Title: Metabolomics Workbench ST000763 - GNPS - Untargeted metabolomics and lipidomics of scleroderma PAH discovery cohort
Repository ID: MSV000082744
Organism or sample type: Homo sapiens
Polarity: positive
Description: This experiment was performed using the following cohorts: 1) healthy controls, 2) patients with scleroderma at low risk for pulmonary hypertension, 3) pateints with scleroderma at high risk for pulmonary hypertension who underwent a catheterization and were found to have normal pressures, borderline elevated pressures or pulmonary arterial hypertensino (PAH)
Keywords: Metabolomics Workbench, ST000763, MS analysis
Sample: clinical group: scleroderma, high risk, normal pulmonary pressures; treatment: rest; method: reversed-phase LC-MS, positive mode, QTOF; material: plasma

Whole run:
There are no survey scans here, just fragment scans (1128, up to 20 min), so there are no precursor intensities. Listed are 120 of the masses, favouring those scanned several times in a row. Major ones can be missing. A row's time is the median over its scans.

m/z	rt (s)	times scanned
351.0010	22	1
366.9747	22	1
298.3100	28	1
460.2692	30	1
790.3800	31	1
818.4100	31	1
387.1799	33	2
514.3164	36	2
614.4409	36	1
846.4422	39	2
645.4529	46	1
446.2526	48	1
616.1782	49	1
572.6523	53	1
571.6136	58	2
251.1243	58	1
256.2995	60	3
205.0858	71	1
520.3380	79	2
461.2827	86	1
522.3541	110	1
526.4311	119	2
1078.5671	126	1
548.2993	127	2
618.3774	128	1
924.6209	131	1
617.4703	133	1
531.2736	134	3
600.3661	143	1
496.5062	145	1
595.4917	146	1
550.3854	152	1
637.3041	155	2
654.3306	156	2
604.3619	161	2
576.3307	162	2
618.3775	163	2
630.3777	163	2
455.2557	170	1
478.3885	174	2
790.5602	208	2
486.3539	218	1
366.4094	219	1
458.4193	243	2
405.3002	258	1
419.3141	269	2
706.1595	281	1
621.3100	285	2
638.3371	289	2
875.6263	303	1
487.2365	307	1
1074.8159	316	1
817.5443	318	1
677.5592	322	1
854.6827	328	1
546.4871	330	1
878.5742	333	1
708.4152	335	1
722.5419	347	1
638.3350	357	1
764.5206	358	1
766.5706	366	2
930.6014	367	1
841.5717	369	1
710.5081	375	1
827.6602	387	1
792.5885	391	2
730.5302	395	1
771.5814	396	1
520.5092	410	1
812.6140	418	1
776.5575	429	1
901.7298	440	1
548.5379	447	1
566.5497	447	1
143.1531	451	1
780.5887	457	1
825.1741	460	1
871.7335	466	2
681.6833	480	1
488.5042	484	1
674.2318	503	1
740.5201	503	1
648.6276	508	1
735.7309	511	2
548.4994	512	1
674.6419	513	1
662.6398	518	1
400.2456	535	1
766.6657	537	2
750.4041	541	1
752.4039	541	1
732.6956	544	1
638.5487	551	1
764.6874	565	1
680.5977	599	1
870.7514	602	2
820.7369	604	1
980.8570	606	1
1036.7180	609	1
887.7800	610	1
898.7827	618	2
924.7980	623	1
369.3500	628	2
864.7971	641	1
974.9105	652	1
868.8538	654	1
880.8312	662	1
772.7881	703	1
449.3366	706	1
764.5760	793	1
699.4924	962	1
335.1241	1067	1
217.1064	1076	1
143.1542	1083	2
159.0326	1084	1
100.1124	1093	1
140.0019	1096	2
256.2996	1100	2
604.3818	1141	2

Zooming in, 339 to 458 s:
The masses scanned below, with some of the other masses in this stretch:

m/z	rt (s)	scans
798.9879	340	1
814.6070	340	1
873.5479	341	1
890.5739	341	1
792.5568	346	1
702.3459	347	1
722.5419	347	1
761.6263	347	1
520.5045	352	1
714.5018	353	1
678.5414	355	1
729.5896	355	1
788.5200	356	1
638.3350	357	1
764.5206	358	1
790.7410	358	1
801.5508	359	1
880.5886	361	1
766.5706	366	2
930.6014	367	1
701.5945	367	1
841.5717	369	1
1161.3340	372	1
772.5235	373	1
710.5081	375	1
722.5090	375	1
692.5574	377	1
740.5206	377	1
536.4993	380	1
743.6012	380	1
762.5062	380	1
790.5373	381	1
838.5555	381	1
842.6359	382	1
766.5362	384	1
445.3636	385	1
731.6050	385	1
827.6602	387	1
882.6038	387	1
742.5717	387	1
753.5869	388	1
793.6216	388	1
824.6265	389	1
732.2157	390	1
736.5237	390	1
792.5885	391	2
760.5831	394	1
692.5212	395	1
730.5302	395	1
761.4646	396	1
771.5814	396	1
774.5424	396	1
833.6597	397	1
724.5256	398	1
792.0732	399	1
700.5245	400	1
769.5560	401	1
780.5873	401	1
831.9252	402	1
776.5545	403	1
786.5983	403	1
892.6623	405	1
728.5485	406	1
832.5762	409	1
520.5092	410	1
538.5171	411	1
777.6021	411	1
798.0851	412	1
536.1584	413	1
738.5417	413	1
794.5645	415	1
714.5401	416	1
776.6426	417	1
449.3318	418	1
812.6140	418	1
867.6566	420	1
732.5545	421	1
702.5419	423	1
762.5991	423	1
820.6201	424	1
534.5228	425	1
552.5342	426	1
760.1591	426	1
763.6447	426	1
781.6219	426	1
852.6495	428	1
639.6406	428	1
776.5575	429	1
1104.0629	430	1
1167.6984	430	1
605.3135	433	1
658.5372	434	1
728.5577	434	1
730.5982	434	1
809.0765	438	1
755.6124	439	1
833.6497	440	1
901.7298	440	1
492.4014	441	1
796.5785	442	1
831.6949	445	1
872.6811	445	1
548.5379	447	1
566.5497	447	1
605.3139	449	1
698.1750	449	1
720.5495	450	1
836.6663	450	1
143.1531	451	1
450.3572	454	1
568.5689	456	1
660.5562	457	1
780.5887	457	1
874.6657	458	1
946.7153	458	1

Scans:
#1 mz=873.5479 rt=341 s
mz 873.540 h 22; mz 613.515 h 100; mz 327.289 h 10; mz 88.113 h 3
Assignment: [M+H]+ of PI 37:4, C46H81O13P.
Peaks: m/z 327.289 C20H39O3+

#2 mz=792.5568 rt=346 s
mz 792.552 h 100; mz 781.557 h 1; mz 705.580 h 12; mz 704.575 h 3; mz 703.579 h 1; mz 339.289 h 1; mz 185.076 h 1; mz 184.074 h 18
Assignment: Tentative composition C45H79NO8P+.
Peaks: m/z 792.552 C45H79NO8P+ (precursor); m/z 704.575 C43H79NO4P+; m/z 339.289 C21H39O3+; m/z 184.074 C5H15NO4P+

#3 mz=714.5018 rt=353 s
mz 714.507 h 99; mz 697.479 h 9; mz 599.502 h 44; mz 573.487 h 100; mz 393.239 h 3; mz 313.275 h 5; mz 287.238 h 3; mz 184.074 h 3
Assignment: phosphatidylethanolamine; PE 34:3; C39H72NO8P; [M+H]+.
Peaks: m/z 714.507 C39H73NO8P+ (precursor); m/z 697.479 C39H70O8P+; m/z 573.487 C37H65O4+; m/z 313.275 C19H37O3+

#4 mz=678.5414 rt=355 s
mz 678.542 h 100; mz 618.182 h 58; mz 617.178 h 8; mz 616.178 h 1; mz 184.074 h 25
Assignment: Tentative composition C37H77NO7P+.

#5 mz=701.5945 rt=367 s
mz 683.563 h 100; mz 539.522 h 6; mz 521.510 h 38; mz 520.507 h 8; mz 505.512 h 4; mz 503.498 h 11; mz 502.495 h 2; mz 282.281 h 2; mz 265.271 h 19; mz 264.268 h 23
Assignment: Ranked ion formulas (unconfirmed): C40H82N2O5P+, score 0.13.

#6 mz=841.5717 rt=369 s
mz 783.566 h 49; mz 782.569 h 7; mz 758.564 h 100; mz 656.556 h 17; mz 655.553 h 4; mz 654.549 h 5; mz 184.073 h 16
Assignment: Tentative composition C50H82O8P+. Another ion of the same compound would help confirm this.
Peaks: m/z 783.566 C48H80O6P+; m/z 758.564 C46H79O6P+•

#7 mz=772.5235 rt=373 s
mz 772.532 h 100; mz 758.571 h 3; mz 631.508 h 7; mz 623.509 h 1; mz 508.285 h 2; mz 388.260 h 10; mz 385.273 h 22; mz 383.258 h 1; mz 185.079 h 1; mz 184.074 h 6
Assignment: The ion is C45H75NO7P+. Likely class: Glycerophospholipids.
Peaks: m/z 772.532 C45H75NO7P+ (precursor); m/z 508.285 C27H43NO6P+; m/z 388.260 C20H39NO4P+; m/z 184.074 C5H15NO4P+

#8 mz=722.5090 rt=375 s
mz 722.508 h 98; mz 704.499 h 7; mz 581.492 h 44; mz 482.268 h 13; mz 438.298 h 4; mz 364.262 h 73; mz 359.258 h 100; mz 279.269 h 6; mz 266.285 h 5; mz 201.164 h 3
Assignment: Level 3: C41H72NO7P | [M+H]+ | PE O-36:6 or isomer. Class: ether phosphatidylethanolamine.
Peaks: m/z 722.508 C41H73NO7P+ (precursor); m/z 704.499 C41H71NO6P+; m/z 438.298 C21H45NO6P+; m/z 364.262 C18H39NO4P+; m/z 359.258 C23H35O3+; m/z 279.269 C19H35O+; m/z 266.285 C18H36N+; m/z 201.164 C15H21+

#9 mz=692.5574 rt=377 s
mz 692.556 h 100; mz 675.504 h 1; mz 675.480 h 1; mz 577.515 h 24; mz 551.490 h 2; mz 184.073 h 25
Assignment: [M+H]+ of PC O-30:0, C38H78NO7P (rule-based lipid annotation).
Peaks: m/z 692.556 C38H79NO7P+ (precursor); m/z 184.073 C5H15NO4P+

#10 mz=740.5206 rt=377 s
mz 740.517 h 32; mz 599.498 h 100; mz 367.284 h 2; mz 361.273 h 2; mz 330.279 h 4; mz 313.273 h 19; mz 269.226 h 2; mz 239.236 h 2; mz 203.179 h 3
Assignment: Level 3: C41H74NO8P | [M+H]+ | PE 16:0_20:4 or isomer. Class: phosphatidylethanolamine.
Peaks: m/z 740.517 C41H75NO8P+ (precursor); m/z 367.284 C22H39O4+; m/z 361.273 C23H37O3+; m/z 330.279 C22H36NO+; m/z 313.273 C19H37O3+; m/z 269.226 C20H29+; m/z 239.236 C16H31O+; m/z 203.179 C15H23+

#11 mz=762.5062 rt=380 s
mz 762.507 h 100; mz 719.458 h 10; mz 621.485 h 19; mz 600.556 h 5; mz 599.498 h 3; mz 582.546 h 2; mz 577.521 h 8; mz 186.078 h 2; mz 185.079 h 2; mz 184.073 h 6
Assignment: Appears at about the same time as scan 10, and together they fit one molecule, C41H74NO8P, as [M+H]+ there and [M+Na]+ here. The ion is then C41H74NNaO8P+.
Peaks: m/z 762.507 C41H74NNaO8P+ (precursor); m/z 621.485 C39H66NaO4+; m/z 582.546 C36H72NO4+

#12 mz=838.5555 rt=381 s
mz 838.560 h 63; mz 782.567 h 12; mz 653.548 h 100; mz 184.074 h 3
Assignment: Tentative composition C46H81NO10P+.

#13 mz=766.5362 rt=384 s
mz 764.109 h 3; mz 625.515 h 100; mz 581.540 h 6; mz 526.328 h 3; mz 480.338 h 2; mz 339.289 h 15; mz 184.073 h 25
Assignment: The ion is C43H77NO8P+.

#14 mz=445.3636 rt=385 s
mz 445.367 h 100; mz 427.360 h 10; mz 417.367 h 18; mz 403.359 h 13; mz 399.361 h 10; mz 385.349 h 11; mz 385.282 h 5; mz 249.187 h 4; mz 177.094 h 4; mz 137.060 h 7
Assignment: Tentative composition C29H49O3+. A better scan would help confirm this.

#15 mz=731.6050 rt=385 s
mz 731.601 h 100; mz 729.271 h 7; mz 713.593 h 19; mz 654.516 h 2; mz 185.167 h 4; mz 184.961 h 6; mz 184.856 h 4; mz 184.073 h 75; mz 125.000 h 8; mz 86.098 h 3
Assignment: Fragments are those of a sphingomyelin. Mass fits SM 36:1;O2, C41H83N2O6P, as [M+H]+. Sum composition; the individual chains are not resolved.
Peaks: m/z 731.601 C41H84N2O6P+ (precursor); m/z 713.593 C41H82N2O5P+; m/z 184.073 C5H15NO4P+; m/z 125.000 C2H6O4P+

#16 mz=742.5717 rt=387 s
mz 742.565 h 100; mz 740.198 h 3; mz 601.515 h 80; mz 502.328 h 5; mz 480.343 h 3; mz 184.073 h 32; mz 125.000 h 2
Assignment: Ranked ion formulas (unconfirmed): C42H81NO7P+, score 0.62. If right, neutral C42H80NO7P, [M+H]+. If C42H81NO7P+: peaks explained: 502.328 C26H49NO6P+, 184.073 C5H15NO4P+. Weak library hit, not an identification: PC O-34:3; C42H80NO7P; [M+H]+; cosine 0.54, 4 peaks.

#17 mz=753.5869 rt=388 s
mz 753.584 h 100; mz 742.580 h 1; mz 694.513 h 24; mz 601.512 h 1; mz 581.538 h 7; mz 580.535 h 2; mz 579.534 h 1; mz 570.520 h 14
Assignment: Appears at about the same time as scan 15, and together they fit one molecule, C41H83N2O6P, as [M+H]+ there and [M+Na]+ here. So this ion is probably C41H83N2NaO6P+.
Peaks: m/z 753.584 C41H83N2NaO6P+ (precursor); m/z 694.513 C38H74NNaO6P+

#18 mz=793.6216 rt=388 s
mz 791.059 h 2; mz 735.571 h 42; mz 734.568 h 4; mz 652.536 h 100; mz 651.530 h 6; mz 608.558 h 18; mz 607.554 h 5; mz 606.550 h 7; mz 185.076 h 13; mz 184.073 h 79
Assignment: A weak lead: SM 41:5;O2, C46H85N2O6P, [M+H]+.
Peaks: m/z 735.571 C44H80O6P+; m/z 184.073 C5H15NO4P+

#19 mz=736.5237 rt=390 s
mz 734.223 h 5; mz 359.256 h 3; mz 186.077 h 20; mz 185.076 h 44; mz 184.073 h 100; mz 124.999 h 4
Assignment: Level 3: PC O-34:6 | C42H74NO7P | [M+H]+.
Peaks: m/z 184.073 C5H15NO4P+

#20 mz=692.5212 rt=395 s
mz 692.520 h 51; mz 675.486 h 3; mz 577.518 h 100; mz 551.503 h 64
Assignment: Lipid: PE 32:0 (C37H74NO8P, [M+H]+).
Peaks: m/z 692.520 C37H75NO8P+ (precursor); m/z 551.503 C35H67O4+

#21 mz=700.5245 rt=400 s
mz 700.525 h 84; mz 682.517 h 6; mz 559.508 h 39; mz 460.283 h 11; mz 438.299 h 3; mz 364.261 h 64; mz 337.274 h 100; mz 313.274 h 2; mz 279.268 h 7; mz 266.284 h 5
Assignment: A weak lead: PE O-34:3, C39H74NO7P, [M+H]+.
Peaks: m/z 700.525 C39H75NO7P+ (precursor); m/z 682.517 C39H73NO6P+; m/z 559.508 C37H67O3+; m/z 460.283 C23H43NO6P+; m/z 364.261 C18H39NO4P+; m/z 337.274 C21H37O3+; m/z 279.268 C19H35O+; m/z 266.284 C18H36N+

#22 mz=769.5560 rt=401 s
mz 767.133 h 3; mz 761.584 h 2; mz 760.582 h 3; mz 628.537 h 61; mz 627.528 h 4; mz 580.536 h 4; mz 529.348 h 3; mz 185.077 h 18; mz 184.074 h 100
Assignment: The ion is C43H79NO8P+. Likely class: Glycerophospholipids. What was isolated is the M+1 isotope of that ion.

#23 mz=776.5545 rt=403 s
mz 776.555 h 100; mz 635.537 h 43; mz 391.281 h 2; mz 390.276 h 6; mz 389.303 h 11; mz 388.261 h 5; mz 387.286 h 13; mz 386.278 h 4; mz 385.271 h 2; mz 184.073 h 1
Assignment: The ion is C45H79NO7P+.

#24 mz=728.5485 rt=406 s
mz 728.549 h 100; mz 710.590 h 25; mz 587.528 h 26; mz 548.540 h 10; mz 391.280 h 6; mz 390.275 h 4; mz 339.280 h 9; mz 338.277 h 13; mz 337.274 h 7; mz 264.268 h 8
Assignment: Tentative composition C41H77NO7P+. What was isolated is the M+2 isotope of that ion.

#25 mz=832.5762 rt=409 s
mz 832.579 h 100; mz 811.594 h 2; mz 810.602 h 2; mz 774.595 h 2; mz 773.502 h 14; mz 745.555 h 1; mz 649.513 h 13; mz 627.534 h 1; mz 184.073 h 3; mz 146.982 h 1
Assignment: Tentative composition C46H84NNaO8P+. Likely class: Glycerophospholipids.

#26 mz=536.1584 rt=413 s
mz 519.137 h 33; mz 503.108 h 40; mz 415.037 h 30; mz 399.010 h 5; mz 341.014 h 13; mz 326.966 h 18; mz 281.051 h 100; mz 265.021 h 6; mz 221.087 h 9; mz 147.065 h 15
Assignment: Likely siloxane background ion.

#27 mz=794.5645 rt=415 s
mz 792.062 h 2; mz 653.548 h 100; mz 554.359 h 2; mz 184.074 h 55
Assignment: Tentative composition C45H81NO8P+.

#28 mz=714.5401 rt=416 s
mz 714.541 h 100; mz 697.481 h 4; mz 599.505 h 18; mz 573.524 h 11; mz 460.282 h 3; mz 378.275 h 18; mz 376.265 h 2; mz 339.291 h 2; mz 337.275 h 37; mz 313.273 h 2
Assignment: The ion is C40H77NO7P+. Likely class: Glycerophospholipids.
Peaks: m/z 714.541 C40H77NO7P+ (precursor); m/z 599.505 C39H67O4+; m/z 573.524 C38H69O3+; m/z 460.282 C23H43NO6P+; m/z 378.275 C23H38O4+•; m/z 376.265 C26H34NO+; m/z 339.291 C21H39O3+; m/z 337.275 C21H37O3+; m/z 313.273 C19H37O3+

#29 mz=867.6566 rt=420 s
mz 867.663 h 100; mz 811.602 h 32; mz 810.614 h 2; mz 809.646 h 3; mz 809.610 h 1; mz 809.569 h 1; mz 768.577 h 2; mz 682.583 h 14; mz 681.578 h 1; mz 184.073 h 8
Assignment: Ion C49H92N2O8P+, likely [M+NH4]+ of C49H88NO8P; structure open.
Peaks: m/z 867.663 C49H92N2O8P+ (precursor); m/z 811.602 C45H84N2O8P+; m/z 809.646 C48H90O7P+; m/z 809.610 C47H86O8P+; m/z 184.073 C5H15NO4P+

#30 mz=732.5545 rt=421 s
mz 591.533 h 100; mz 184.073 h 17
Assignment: The ion is C40H79NO8P+. Likely class: Glycerophospholipids.
Peaks: m/z 591.533 C38H71O4+; m/z 184.073 C5H15NO4P+

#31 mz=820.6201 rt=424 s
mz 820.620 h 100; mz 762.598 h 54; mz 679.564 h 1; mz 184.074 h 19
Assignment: Probably PC O-40:6, C48H86NO7P, as [M+H]+.
Peaks: m/z 820.620 C48H87NO7P+ (precursor); m/z 762.598 C46H83O6P+•; m/z 184.074 C5H15NO4P+

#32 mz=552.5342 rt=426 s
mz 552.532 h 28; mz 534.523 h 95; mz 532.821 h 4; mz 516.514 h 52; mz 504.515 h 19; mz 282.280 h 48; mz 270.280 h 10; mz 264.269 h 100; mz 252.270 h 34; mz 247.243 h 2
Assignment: Cer 18:1;O2/17:0, C35H69NO3, [M+H]+; ceramide by its class-specific fragments.
Peaks: m/z 552.532 C35H70NO3+ (precursor); m/z 534.523 C35H68NO2+; m/z 516.514 C35H66NO+; m/z 504.515 C34H66NO+; m/z 282.280 C18H36NO+; m/z 270.280 C17H36NO+; m/z 264.269 C18H34N+; m/z 252.270 C17H34N+

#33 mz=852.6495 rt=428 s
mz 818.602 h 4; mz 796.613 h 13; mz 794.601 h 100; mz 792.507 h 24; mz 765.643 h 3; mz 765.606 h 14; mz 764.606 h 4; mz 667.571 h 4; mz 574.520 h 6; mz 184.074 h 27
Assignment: Tentative composition C49H91NO8P+.

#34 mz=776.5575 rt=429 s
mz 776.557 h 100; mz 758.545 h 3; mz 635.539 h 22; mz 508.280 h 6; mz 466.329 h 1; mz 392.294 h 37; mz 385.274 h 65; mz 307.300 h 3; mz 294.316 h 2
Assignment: A weak lead: PE O-40:7, C45H78NO7P, [M+H]+.
Peaks: m/z 776.557 C45H79NO7P+ (precursor); m/z 758.545 C45H77NO6P+; m/z 508.280 C27H43NO6P+; m/z 307.300 C21H39O+

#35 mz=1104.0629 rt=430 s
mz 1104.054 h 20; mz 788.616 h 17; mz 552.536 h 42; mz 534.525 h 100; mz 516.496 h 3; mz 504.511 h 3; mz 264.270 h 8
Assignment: Elutes with scan 32, and the two masses fit one molecule, C35H69NO3, as [M+H]+ there and [2M+H]+ here. That would make the ion C70H139N2O6+.

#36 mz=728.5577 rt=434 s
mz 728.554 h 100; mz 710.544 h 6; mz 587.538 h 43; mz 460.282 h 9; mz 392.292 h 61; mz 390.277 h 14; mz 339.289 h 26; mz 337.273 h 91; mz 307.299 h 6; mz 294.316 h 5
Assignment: C41H78NO7P, [M+H]+: PE O-36:3 or an isomer (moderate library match). Class: ether phosphatidylethanolamine.
Peaks: m/z 728.554 C41H79NO7P+ (precursor); m/z 587.538 C39H71O3+; m/z 392.292 C20H43NO4P+; m/z 339.289 C21H39O3+; m/z 337.273 C21H37O3+; m/z 307.299 C21H39O+; m/z 294.316 C20H40N+

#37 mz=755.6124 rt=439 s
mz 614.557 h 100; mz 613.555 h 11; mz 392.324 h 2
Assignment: Ranked ion formulas (unconfirmed): C43H83N2O8+, score 0.08.

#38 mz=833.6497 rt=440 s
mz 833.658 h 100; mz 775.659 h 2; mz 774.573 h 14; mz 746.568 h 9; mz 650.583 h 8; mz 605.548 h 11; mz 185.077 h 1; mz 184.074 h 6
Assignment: Tentative composition C47H91N2NaO6P+.

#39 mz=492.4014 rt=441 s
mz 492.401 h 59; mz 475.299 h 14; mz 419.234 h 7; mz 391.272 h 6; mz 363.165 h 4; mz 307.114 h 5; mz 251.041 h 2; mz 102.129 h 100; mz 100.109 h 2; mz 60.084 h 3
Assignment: Low-mass fragments fit 102.129 C6H16N+. Ranked ion formulas (unconfirmed): C30H54NO4+, score 0.12.

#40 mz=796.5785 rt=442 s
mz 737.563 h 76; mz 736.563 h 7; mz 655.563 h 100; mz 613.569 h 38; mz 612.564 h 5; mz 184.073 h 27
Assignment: Tentative composition C45H83NO8P+. Likely class: Glycerophospholipids.
Peaks: m/z 736.563 C43H79NO6P+; m/z 655.563 C43H75O4+; m/z 613.569 C38H78O3P+; m/z 184.073 C5H15NO4P+

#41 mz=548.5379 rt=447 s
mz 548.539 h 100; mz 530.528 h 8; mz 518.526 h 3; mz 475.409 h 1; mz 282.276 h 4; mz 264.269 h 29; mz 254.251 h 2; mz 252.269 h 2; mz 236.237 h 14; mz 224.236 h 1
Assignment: The ion is C36H70NO2+. Likely class: Sphingolipids.
Peaks: m/z 548.539 C36H70NO2+ (precursor); m/z 530.528 C36H68NO+; m/z 264.269 C18H34N+; m/z 252.269 C17H34N+; m/z 236.237 C16H30N+

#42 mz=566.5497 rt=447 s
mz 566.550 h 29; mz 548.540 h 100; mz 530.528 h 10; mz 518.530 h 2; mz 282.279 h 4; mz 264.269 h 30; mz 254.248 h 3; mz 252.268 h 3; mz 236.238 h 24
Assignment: Fragments are those of a ceramide. Mass fits Cer 36:1;O2, C36H71NO3, as [M+H]+.
Peaks: m/z 566.550 C36H72NO3+ (precursor); m/z 548.540 C36H70NO2+; m/z 530.528 C36H68NO+; m/z 282.279 C18H36NO+; m/z 264.269 C18H34N+; m/z 236.238 C16H30N+

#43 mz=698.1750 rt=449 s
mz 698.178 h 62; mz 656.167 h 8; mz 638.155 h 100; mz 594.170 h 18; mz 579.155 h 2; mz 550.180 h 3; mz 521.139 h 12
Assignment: Losses from the precursor: C2H4O2 to 638.155. Ranked ion formulas (unconfirmed): C26H36NO21+, score 0.13.

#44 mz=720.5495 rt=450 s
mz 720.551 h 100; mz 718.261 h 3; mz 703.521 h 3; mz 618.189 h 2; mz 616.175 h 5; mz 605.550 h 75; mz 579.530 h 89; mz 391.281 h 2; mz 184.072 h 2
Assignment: Ion C39H79NO8P+, likely [M+H]+ of C39H78NO8P; structure open. Likely class: Glycerophospholipids.

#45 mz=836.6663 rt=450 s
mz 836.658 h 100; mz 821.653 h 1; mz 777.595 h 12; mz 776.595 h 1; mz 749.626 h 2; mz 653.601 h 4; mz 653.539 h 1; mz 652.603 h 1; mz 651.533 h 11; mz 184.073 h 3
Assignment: Probably SM 42:2;O2, C47H93N2O6P, as [M+Na]+. What was isolated is the M+1 isotope of that ion.

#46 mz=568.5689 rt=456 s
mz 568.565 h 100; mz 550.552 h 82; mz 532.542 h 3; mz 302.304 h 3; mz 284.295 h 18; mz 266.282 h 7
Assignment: Cer 36:0;O2, C36H73NO3, [M+H]+ (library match). Compound class: ceramide.
Peaks: m/z 568.565 C36H74NO3+ (precursor); m/z 302.304 C18H40NO2+; m/z 284.295 C18H38NO+

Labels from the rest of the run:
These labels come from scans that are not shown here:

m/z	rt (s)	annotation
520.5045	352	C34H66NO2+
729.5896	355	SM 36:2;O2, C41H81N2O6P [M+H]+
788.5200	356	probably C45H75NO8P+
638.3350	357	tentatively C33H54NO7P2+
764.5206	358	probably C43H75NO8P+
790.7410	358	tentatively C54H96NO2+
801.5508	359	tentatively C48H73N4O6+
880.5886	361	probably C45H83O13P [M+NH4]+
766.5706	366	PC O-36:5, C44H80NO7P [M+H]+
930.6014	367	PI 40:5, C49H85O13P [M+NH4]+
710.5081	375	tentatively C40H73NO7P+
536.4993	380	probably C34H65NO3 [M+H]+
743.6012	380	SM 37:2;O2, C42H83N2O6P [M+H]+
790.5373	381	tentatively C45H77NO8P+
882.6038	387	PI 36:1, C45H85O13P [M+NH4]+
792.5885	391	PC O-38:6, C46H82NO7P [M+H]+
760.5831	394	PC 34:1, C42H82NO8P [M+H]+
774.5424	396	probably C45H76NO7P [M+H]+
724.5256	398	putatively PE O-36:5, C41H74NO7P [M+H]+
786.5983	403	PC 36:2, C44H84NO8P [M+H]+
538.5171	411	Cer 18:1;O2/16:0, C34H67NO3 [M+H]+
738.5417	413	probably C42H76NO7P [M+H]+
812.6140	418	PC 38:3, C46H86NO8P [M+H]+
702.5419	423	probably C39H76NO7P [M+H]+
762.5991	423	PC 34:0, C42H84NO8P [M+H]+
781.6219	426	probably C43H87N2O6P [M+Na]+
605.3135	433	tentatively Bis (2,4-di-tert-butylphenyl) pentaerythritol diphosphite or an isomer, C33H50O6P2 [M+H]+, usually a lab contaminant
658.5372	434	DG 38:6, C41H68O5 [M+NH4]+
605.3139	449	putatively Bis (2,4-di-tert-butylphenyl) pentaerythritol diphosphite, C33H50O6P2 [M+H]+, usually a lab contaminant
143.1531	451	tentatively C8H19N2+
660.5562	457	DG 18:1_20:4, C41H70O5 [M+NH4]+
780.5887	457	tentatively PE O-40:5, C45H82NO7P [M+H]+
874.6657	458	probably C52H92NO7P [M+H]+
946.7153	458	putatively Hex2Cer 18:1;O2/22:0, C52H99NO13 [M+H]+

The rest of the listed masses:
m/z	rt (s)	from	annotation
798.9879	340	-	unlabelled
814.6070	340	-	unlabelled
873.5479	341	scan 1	PI 37:4, C46H81O13P [M+H]+
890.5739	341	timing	probably [M+NH4]+ of the molecule that gives 873.5479 (PI 37:4)
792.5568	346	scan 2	tentatively C45H79NO8P+
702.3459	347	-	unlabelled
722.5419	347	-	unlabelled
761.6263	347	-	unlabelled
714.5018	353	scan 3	PE 34:3, C39H72NO8P [M+H]+
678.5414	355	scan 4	tentatively C37H77NO7P+
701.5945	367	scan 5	unlabelled
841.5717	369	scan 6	tentatively C50H82O8P+
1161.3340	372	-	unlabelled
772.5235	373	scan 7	C45H75NO7P+
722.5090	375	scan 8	tentatively PE O-36:6 or an isomer, C41H72NO7P [M+H]+
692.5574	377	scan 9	PC O-30:0, C38H78NO7P [M+H]+
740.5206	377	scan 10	tentatively PE 16:0_20:4 or an isomer, C41H74NO8P [M+H]+
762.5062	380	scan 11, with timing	probably [M+Na]+ of the molecule that gives 740.5206 (tentatively PE 16:0_20:4 or an isomer)
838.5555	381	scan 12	tentatively C46H81NO10P+
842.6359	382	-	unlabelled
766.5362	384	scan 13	probably C43H77NO8P+
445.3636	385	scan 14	tentatively C29H49O3+
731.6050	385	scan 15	SM 36:1;O2, C41H83N2O6P [M+H]+
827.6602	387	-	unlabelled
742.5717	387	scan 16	unlabelled
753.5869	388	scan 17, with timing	probably [M+Na]+ of the molecule that gives 731.6050 (SM 36:1;O2)
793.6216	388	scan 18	tentatively SM 41:5;O2, C46H85N2O6P [M+H]+
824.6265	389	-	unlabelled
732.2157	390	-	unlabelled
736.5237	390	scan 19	PC O-34:6, C42H74NO7P [M+H]+
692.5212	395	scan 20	PE 32:0, C37H74NO8P [M+H]+
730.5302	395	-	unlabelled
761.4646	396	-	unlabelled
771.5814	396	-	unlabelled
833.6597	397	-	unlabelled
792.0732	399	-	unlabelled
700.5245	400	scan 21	tentatively PE O-34:3, C39H74NO7P [M+H]+
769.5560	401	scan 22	perhaps an isotope peak of C43H79NO8P+
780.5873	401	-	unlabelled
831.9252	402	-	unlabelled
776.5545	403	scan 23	probably C45H79NO7P+
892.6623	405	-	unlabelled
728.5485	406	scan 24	perhaps an isotope peak of C41H77NO7P+
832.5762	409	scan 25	tentatively C46H84NNaO8P+
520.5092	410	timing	probably [M+H-H2O]+ of the molecule that gives 538.5171 (Cer 18:1;O2/16:0)
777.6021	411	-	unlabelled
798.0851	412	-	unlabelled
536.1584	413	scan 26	probably a siloxane background ion
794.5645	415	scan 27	tentatively C45H81NO8P+
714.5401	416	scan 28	C40H77NO7P+
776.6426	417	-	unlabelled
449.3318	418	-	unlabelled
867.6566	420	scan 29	probably C49H88NO8P [M+NH4]+
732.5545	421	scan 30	C40H79NO8P+
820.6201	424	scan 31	likely PC O-40:6, C48H86NO7P [M+H]+
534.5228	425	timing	probably [M+H-H2O]+ of the molecule that gives 552.5342 (Cer 18:1;O2/17:0)
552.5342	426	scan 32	Cer 18:1;O2/17:0, C35H69NO3 [M+H]+
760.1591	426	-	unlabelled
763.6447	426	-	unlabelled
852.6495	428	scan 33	tentatively C49H91NO8P+
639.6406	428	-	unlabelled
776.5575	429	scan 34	tentatively PE O-40:7, C45H78NO7P [M+H]+
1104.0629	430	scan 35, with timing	probably [2M+H]+ of the molecule that gives 552.5342 (Cer 18:1;O2/17:0)
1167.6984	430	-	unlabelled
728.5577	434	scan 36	tentatively PE O-36:3 or an isomer, C41H78NO7P [M+H]+
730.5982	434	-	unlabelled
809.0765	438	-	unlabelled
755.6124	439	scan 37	unlabelled
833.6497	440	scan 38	tentatively C47H91N2NaO6P+
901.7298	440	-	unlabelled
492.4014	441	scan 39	unlabelled
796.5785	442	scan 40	tentatively C45H83NO8P+
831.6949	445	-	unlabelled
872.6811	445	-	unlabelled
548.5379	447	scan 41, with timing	probably [M+H-H2O]+ of the molecule that gives 566.5497 (Cer 36:1;O2)
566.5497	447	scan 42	Cer 36:1;O2, C36H71NO3 [M+H]+
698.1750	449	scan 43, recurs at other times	unlabelled (perhaps background, or a peak's tail)
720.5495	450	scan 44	probably C39H78NO8P [M+H]+
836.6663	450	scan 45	perhaps an isotope peak of C47H93N2NaO6P+
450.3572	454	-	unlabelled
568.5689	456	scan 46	putatively Cer 36:0;O2, C36H73NO3 [M+H]+

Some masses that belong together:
- At 341 s, 2 masses probably come from one molecule, PI 37:4 (C46H81O13P): 873.5479 [M+H]+ and 890.5739 [M+NH4]+.
- At 377 s, 2 masses probably come from one molecule, tentatively PE 16:0_20:4 or an isomer (C41H74NO8P): 740.5206 [M+H]+ and 762.5062 [M+Na]+.
- At 385 s, 2 masses probably come from one molecule, SM 36:1;O2 (C41H83N2O6P): 731.6050 [M+H]+ and 753.5869 [M+Na]+.
- At 411 s, 2 masses probably come from one molecule, Cer 18:1;O2/16:0 (C34H67NO3): 538.5171 [M+H]+ and 520.5092 [M+H-H2O]+.
- At 426 s, 3 masses probably come from one molecule, Cer 18:1;O2/17:0 (C35H69NO3): 552.5342 [M+H]+, 534.5228 [M+H-H2O]+ and 1104.0629 [2M+H]+.
- At 447 s, 2 masses probably come from one molecule, Cer 36:1;O2 (C36H71NO3): 566.5497 [M+H]+ and 548.5379 [M+H-H2O]+.